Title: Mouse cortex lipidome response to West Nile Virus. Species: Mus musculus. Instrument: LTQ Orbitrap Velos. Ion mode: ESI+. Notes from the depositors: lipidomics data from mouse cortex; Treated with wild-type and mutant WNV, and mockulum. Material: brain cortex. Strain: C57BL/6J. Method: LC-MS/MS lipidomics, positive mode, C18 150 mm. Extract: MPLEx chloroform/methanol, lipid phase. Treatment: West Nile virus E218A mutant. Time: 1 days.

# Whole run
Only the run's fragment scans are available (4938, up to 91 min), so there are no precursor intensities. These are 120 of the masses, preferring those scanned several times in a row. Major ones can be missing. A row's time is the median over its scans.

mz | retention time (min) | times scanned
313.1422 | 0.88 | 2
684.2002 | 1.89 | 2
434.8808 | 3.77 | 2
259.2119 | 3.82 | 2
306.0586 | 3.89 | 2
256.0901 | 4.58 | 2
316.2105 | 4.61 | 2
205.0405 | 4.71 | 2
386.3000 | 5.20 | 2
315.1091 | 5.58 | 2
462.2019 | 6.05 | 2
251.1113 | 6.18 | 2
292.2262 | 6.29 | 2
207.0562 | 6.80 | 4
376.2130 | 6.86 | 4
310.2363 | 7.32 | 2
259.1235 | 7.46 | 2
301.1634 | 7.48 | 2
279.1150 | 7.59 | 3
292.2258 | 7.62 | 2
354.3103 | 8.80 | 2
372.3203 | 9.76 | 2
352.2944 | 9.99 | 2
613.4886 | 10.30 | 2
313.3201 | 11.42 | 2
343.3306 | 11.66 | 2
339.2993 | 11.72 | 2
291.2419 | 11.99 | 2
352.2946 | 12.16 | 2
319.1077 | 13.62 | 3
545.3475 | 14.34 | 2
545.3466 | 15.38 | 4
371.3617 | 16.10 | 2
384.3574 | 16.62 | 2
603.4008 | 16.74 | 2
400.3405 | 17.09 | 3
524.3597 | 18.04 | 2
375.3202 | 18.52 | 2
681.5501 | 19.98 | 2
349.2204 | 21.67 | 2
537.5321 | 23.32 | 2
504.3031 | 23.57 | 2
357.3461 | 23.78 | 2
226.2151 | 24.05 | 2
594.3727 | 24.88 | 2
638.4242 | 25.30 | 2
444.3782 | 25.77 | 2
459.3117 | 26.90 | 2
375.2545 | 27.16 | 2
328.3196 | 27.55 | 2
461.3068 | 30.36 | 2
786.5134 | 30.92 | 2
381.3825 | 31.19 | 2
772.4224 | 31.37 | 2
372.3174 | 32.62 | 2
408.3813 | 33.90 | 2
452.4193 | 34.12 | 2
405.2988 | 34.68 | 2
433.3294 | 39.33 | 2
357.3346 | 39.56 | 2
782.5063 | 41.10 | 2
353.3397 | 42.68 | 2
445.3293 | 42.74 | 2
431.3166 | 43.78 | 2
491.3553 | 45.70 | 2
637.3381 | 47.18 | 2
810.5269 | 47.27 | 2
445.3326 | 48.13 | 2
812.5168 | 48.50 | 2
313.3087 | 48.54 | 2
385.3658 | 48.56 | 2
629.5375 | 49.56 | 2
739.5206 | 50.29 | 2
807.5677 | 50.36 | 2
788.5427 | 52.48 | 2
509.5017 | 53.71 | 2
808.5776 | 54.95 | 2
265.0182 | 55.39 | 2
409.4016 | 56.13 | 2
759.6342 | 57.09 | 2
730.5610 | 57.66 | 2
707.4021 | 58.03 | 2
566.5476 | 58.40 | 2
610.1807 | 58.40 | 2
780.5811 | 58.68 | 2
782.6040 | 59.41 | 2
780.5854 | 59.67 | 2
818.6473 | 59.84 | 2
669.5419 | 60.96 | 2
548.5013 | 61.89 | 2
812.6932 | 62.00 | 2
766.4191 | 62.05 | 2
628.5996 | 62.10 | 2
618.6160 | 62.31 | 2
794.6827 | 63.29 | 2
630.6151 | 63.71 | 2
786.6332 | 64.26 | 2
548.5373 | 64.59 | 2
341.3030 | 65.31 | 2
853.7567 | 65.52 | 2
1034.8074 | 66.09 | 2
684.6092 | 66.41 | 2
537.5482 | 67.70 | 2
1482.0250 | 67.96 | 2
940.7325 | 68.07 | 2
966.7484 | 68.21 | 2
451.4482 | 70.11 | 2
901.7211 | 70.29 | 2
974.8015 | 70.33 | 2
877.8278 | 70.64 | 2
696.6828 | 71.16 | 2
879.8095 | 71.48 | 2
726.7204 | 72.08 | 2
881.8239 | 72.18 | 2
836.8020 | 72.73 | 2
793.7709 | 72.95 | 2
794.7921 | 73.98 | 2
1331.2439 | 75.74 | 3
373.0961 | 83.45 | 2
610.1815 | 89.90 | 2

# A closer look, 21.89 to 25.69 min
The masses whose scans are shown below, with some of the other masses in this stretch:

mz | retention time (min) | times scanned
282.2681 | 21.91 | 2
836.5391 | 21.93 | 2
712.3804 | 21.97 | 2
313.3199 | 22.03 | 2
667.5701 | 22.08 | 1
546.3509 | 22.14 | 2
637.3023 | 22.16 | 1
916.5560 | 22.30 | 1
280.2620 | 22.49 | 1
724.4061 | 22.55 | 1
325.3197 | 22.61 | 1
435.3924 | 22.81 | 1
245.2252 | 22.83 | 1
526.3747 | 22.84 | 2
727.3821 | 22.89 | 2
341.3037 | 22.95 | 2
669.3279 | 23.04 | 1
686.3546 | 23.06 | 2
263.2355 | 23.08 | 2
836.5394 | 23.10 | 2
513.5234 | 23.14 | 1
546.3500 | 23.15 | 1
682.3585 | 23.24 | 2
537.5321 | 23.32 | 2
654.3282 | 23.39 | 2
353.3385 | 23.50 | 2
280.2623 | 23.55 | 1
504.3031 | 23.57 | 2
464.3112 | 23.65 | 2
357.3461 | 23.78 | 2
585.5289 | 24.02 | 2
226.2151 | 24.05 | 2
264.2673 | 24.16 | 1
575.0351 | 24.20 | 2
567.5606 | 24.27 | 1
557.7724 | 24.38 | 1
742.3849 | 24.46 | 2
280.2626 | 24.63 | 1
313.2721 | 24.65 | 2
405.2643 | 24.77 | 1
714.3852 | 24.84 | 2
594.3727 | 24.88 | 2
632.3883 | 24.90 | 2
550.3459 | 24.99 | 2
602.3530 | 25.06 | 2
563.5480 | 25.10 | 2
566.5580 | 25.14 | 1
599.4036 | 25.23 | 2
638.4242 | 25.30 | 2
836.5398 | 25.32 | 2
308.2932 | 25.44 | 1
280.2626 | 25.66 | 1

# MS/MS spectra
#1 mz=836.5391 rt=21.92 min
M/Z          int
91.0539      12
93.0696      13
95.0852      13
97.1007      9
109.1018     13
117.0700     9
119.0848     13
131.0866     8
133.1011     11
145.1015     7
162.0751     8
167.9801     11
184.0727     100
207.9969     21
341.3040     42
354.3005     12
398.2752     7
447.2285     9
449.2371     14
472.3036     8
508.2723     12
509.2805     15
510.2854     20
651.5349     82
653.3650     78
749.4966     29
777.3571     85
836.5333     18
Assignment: Level 3: PS 40:6 | C46H78NO10P | [M+H]+.
Fragment ions: 91.0539 = C7H7+ | 93.0696 = C7H9+ | 95.0852 = C7H11+ | 97.1007 = C7H13+ | 109.1018 = C8H13+ | 117.0700 = C9H9+ | 119.0848 = C9H11+ | 133.1011 = C10H13+ | 145.1015 = C11H13+ | 162.0751 = C6H12NO4+ | 341.3040 = C21H41O3+ | 354.3005 = C21H40NO3+ | 651.5349 = C43H71O4+ | 653.3650 = C34H56NO9P+• | 836.5333 = precursor

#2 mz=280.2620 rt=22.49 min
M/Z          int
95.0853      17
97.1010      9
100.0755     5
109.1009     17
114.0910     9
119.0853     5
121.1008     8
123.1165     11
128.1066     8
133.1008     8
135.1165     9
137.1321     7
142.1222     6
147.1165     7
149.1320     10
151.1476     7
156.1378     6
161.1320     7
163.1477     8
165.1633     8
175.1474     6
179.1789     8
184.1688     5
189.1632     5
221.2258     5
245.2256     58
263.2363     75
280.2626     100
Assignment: Likely the lipid FA 18:2 amide (C18H33NO, [M+H]+).
Fragment ions: 95.0853 = C7H11+ | 97.1010 = C7H13+ | 100.0755 = C5H10NO+ | 109.1009 = C8H13+ | 114.0910 = C6H12NO+ | 119.0853 = C9H11+ | 121.1008 = C9H13+ | 123.1165 = C9H15+ | 128.1066 = C7H14NO+ | 133.1008 = C10H13+ | 135.1165 = C10H15+ | 137.1321 = C10H17+ | 142.1222 = C8H16NO+ | 147.1165 = C11H15+ | 149.1320 = C11H17+ | 151.1476 = C11H19+ | 156.1378 = C9H18NO+ | 163.1477 = C12H19+ | 165.1633 = C12H21+ | 179.1789 = C13H23+ | 184.1688 = C11H22NO+ (loss of C7H12) | 221.2258 = C16H29+ (loss of C2H5NO) | 245.2256 = C18H29+ (loss of H2O + NH3) | 263.2363 = C18H31O+ (loss of NH3) | 280.2626 = precursor

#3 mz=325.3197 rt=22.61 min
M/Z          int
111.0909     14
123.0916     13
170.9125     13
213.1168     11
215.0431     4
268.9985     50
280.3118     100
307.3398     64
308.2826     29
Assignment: Ion formula probably C20H41N2O+. This scan alone may not settle the call.

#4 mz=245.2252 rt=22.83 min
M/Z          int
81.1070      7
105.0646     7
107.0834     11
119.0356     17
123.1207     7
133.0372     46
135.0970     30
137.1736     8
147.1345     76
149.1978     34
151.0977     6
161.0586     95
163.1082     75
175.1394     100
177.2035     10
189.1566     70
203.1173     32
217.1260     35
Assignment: The ion is C18H29+. This scan alone may not settle the call. Much of the strong signal is not assigned to this ion.

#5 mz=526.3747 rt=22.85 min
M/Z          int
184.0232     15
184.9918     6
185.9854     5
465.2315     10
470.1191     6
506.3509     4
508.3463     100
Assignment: The ion is C26H55NO7P+. What was isolated is the M+2 isotope of that ion.

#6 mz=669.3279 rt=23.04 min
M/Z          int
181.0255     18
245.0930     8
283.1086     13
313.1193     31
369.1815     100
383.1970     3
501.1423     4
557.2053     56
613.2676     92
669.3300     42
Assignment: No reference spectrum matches. Ranked ion formulas (unconfirmed): C41H46N2NaO5+, score 0.14. Mass differences fit C4H8 to 613.2676.

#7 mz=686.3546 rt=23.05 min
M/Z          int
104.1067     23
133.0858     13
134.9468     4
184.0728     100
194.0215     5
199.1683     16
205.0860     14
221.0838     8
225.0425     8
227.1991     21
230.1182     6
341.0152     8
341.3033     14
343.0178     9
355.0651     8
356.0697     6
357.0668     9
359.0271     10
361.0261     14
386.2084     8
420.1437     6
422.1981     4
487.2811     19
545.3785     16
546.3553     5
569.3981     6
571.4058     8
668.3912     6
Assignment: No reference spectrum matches. No confident formula. Low-mass fragments fit 133.0858 C6H13O3+, 104.1067 C5H14NO+. Possible markers: 104.1067 (choline).

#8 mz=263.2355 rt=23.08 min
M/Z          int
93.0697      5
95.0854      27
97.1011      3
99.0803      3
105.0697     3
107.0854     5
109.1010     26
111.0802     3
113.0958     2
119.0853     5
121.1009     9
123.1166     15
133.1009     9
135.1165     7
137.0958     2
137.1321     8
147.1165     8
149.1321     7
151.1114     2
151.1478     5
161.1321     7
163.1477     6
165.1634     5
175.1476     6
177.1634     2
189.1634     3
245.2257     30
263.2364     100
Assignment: The ion is C18H31O+.
Fragment ions: 93.0697 = C7H9+ | 95.0854 = C7H11+ | 97.1011 = C7H13+ | 99.0803 = C6H11O+ | 105.0697 = C8H9+ | 107.0854 = C8H11+ | 109.1010 = C8H13+ | 111.0802 = C7H11O+ | 113.0958 = C7H13O+ | 119.0853 = C9H11+ | 121.1009 = C9H13+ | 123.1166 = C9H15+ | 133.1009 = C10H13+ | 135.1165 = C10H15+ | 137.0958 = C9H13O+ | 137.1321 = C10H17+ | 147.1165 = C11H15+ | 149.1321 = C11H17+ | 151.1114 = C10H15O+ | 151.1478 = C11H19+ | 161.1321 = C12H17+ | 163.1477 = C12H19+ | 165.1634 = C12H21+ (loss of C6H10O) | 175.1476 = C13H19+ (loss of C5H12O) | 177.1634 = C13H21+ (loss of C5H10O) | 189.1634 = C14H21+ (loss of C4H10O) | 245.2257 = C18H29+ (loss of H2O) | 263.2364 = precursor

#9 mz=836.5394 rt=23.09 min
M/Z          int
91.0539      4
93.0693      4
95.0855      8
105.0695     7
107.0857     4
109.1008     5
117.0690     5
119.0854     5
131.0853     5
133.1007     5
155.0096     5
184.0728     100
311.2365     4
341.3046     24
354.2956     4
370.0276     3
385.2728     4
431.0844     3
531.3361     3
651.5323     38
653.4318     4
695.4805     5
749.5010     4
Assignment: Fragments are those of a phosphatidylserine. Mass fits PS 40:6, C46H78NO10P, as [M+H]+.
Fragment ions: 91.0539 = C7H7+ | 93.0693 = C7H9+ | 95.0855 = C7H11+ | 105.0695 = C8H9+ | 109.1008 = C8H13+ | 117.0690 = C9H9+ | 119.0854 = C9H11+ | 131.0853 = C10H11+ | 133.1007 = C10H13+ | 155.0096 = C3H8O5P+ | 341.3046 = C21H41O3+

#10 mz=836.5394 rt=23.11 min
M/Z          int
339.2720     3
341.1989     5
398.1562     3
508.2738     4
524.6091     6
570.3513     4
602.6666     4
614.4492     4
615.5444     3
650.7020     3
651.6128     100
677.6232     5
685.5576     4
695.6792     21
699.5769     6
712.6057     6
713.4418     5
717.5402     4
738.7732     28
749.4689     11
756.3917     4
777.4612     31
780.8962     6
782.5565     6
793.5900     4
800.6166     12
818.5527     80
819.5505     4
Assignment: The ion is C46H79NO10P+. This scan alone may not settle the call.

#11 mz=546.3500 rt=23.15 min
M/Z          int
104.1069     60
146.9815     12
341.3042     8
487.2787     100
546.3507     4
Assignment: LPC 18:0, C26H54NO7P, [M+Na]+ (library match). Belongs to lysophosphatidylcholine.
Fragment ions: 104.1069 = C5H14NO+ | 146.9815 = C2H5NaO4P+ | 341.3042 = C21H41O3+ | 487.2787 = C23H45NaO7P+ (loss of C3H9N) | 546.3507 = precursor

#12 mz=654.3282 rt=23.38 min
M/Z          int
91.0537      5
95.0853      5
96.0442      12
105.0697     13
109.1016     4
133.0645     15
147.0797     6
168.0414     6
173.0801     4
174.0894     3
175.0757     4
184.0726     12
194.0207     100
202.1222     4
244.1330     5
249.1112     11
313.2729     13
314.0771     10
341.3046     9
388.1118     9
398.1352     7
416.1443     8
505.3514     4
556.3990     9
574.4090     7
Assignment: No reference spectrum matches. No confident formula. Low-mass fragments fit 105.0697 C8H9+, 96.0442 C5H6NO+, 95.0853 C7H11+.

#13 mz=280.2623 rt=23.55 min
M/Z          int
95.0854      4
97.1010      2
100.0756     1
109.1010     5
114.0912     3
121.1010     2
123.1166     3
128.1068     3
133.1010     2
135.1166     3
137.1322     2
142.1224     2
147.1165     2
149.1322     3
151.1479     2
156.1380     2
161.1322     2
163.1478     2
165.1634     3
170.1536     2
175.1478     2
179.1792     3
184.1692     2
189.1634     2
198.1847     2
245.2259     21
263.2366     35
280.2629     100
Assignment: The ion is C18H34NO+. Likely class: Fatty Acyls.
Fragment ions: 95.0854 = C7H11+ | 97.1010 = C7H13+ | 100.0756 = C5H10NO+ | 109.1010 = C8H13+ | 114.0912 = C6H12NO+ | 121.1010 = C9H13+ | 123.1166 = C9H15+ | 128.1068 = C7H14NO+ | 133.1010 = C10H13+ | 135.1166 = C10H15+ | 137.1322 = C10H17+ | 142.1224 = C8H16NO+ | 147.1165 = C11H15+ | 149.1322 = C11H17+ | 151.1479 = C11H19+ | 156.1380 = C9H18NO+ | 163.1478 = C12H19+ | 165.1634 = C12H21+ | 170.1536 = C10H20NO+ | 179.1792 = C13H23+ | 184.1692 = C11H22NO+ (loss of C7H12) | 198.1847 = C12H24NO+ (loss of C6H10) | 245.2259 = C18H29+ (loss of H2O + NH3) | 263.2366 = C18H31O+ (loss of NH3) | 280.2629 = precursor

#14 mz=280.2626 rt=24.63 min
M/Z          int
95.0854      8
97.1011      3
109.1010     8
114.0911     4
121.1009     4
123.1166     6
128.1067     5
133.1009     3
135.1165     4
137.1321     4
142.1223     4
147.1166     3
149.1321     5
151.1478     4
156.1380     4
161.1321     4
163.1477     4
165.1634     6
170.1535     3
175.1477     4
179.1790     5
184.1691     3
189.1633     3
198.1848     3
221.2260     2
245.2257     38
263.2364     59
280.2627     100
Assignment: The ion is C18H34NO+. Likely class: Fatty Acyls.
Fragment ions: 95.0854 = C7H11+ | 97.1011 = C7H13+ | 109.1010 = C8H13+ | 114.0911 = C6H12NO+ | 121.1009 = C9H13+ | 123.1166 = C9H15+ | 128.1067 = C7H14NO+ | 133.1009 = C10H13+ | 135.1165 = C10H15+ | 137.1321 = C10H17+ | 142.1223 = C8H16NO+ | 147.1166 = C11H15+ | 149.1321 = C11H17+ | 151.1478 = C11H19+ | 156.1380 = C9H18NO+ | 163.1477 = C12H19+ | 165.1634 = C12H21+ | 170.1535 = C10H20NO+ | 179.1790 = C13H23+ | 184.1691 = C11H22NO+ (loss of C7H12) | 198.1848 = C12H24NO+ (loss of C6H10) | 245.2257 = C18H29+ (loss of H2O + NH3) | 263.2364 = C18H31O+ (loss of NH3) | 280.2627 = precursor

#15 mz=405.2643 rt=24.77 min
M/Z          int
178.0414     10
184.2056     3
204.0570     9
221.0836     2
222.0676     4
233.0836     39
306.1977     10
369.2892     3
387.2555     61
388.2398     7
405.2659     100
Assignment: Ion formula probably C24H38ClN2O+.
Fragment ions: 178.0414 = C10H9ClN+ | 184.2056 = C12H26N+ | 204.0570 = C12H11ClN+ | 222.0676 = C12H13ClNO+ | 233.0836 = C13H14ClN2+ | 306.1977 = C19H29ClN+ (loss of C5H9NO) | 369.2892 = C24H37N2O+ (loss of HCl) | 387.2555 = C24H36ClN2+ (loss of H2O) | 388.2398 = C24H35ClNO+ (loss of NH3) | 405.2659 = precursor

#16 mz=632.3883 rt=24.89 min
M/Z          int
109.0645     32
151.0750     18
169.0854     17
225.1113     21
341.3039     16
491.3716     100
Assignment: The ion is C32H59NO9P+. Likely class: Glycerophospholipids.
Fragment ions: 109.0645 = C7H9O+ | 151.0750 = C9H11O2+ | 169.0854 = C9H13O3+ | 225.1113 = C12H17O4+ | 341.3039 = C21H41O3+ | 491.3716 = C30H51O5+

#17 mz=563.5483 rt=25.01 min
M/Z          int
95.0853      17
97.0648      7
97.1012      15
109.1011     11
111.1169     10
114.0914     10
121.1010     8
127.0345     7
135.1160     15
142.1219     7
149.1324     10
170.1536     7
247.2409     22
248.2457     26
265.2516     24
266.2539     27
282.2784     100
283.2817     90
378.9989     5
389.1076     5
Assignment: The ion is C36H71N2O2+. Likely class: Fatty Acyls.
Fragment ions: 95.0853 = C7H11+ | 97.0648 = C6H9O+ | 97.1012 = C7H13+ | 109.1011 = C8H13+ | 111.1169 = C8H15+ | 114.0914 = C6H12NO+ | 121.1010 = C9H13+ | 135.1160 = C10H15+ | 142.1219 = C8H16NO+ | 149.1324 = C11H17+ | 170.1536 = C10H20NO+ | 247.2409 = C18H31+ | 265.2516 = C18H33O+ | 282.2784 = C18H36NO+

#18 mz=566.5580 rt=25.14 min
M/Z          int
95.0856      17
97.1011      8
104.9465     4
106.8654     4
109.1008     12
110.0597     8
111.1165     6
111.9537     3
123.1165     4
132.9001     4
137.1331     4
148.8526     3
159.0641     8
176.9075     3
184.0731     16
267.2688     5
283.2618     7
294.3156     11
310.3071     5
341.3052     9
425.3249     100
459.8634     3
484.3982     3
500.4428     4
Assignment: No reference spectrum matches. No confident formula. Low-mass fragments fit 111.1165 C8H15+, 109.1008 C8H13+, 97.1011 C7H13+, 95.0856 C7H11+.

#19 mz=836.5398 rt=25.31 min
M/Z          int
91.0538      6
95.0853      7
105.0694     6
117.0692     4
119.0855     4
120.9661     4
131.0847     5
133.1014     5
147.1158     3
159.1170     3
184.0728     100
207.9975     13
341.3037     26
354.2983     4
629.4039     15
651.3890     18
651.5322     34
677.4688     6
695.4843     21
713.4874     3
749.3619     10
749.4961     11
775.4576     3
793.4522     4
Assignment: Lipid: PS 40:6 (C46H78NO10P, [M+H]+).
Fragment ions: 91.0538 = C7H7+ | 95.0853 = C7H11+ | 105.0694 = C8H9+ | 119.0855 = C9H11+ | 131.0847 = C10H11+ | 133.1014 = C10H13+ | 341.3037 = C21H41O3+ | 651.3890 = C35H58NO8P+• | 677.4688 = C43H66O4P+

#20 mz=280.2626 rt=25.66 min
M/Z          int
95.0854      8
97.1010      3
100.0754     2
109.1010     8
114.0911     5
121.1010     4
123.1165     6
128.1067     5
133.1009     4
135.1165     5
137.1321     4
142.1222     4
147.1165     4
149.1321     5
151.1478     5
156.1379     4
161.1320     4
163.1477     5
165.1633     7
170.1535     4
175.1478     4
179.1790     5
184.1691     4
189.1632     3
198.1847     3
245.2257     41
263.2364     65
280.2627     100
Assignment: The ion is C18H34NO+. Likely class: Fatty Acyls.
Fragment ions: 95.0854 = C7H11+ | 97.1010 = C7H13+ | 109.1010 = C8H13+ | 114.0911 = C6H12NO+ | 121.1010 = C9H13+ | 123.1165 = C9H15+ | 128.1067 = C7H14NO+ | 133.1009 = C10H13+ | 135.1165 = C10H15+ | 137.1321 = C10H17+ | 142.1222 = C8H16NO+ | 147.1165 = C11H15+ | 149.1321 = C11H17+ | 151.1478 = C11H19+ | 156.1379 = C9H18NO+ | 163.1477 = C12H19+ | 165.1633 = C12H21+ | 170.1535 = C10H20NO+ | 179.1790 = C13H23+ | 184.1691 = C11H22NO+ (loss of C7H12) | 198.1847 = C12H24NO+ (loss of C6H10) | 245.2257 = C18H29+ (loss of H2O + NH3) | 263.2364 = C18H31O+ (loss of NH3) | 280.2627 = precursor

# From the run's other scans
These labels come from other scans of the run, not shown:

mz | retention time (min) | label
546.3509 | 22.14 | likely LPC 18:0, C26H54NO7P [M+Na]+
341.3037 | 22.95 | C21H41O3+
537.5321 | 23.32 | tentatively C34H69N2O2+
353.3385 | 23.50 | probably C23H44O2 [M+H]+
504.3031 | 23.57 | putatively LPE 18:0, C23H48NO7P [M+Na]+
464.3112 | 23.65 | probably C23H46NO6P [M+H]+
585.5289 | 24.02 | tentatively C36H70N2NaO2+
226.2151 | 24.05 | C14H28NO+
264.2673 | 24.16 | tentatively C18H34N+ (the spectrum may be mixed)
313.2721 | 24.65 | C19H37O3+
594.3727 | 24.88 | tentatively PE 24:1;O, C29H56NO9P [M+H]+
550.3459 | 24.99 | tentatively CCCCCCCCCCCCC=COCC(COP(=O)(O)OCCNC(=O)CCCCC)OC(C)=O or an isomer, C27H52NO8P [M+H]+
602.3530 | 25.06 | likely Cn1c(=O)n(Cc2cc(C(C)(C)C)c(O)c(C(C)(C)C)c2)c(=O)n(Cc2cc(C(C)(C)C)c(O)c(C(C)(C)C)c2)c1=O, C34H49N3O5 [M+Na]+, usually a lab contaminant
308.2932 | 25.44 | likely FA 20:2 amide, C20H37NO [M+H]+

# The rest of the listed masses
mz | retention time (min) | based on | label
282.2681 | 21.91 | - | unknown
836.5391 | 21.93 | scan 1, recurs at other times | PS 40:6, C46H78NO10P [M+H]+ (perhaps background, or a peak's tail)
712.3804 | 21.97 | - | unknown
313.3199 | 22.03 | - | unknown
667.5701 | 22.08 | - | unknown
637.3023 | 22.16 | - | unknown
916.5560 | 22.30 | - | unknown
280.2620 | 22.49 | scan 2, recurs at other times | likely FA 18:2 amide, C18H33NO [M+H]+ (perhaps background, or a peak's tail)
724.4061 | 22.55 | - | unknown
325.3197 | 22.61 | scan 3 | tentatively C20H41N2O+
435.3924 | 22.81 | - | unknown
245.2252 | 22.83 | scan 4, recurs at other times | probably C18H29+ (the spectrum may be mixed) (perhaps background, or a peak's tail)
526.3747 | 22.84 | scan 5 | perhaps an isotope peak of C26H55NO7P+
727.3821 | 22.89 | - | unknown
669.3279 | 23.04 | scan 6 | unknown
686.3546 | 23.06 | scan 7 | unknown
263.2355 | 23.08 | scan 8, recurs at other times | C18H31O+ (perhaps background, or a peak's tail)
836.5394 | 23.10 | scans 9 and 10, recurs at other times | PS 40:6, C46H78NO10P [M+H]+ (perhaps background, or a peak's tail)
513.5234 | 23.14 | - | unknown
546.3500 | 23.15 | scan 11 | putatively LPC 18:0, C26H54NO7P [M+Na]+
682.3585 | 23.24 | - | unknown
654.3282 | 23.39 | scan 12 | unknown
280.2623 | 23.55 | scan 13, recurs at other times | C18H34NO+ (perhaps background, or a peak's tail)
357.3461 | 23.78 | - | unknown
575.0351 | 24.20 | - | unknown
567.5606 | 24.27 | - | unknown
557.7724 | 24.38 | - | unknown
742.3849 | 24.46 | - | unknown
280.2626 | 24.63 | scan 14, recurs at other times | C18H34NO+ (perhaps background, or a peak's tail)
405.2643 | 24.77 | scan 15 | tentatively C24H38ClN2O+
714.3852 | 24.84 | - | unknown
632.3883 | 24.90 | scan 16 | C32H59NO9P+
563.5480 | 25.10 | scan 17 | C36H71N2O2+
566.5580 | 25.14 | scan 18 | unknown
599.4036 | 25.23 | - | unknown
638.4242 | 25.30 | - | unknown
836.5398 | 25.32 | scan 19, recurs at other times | PS 40:6, C46H78NO10P [M+H]+ (perhaps background, or a peak's tail)
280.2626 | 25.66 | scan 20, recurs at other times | C18H34NO+ (perhaps background, or a peak's tail)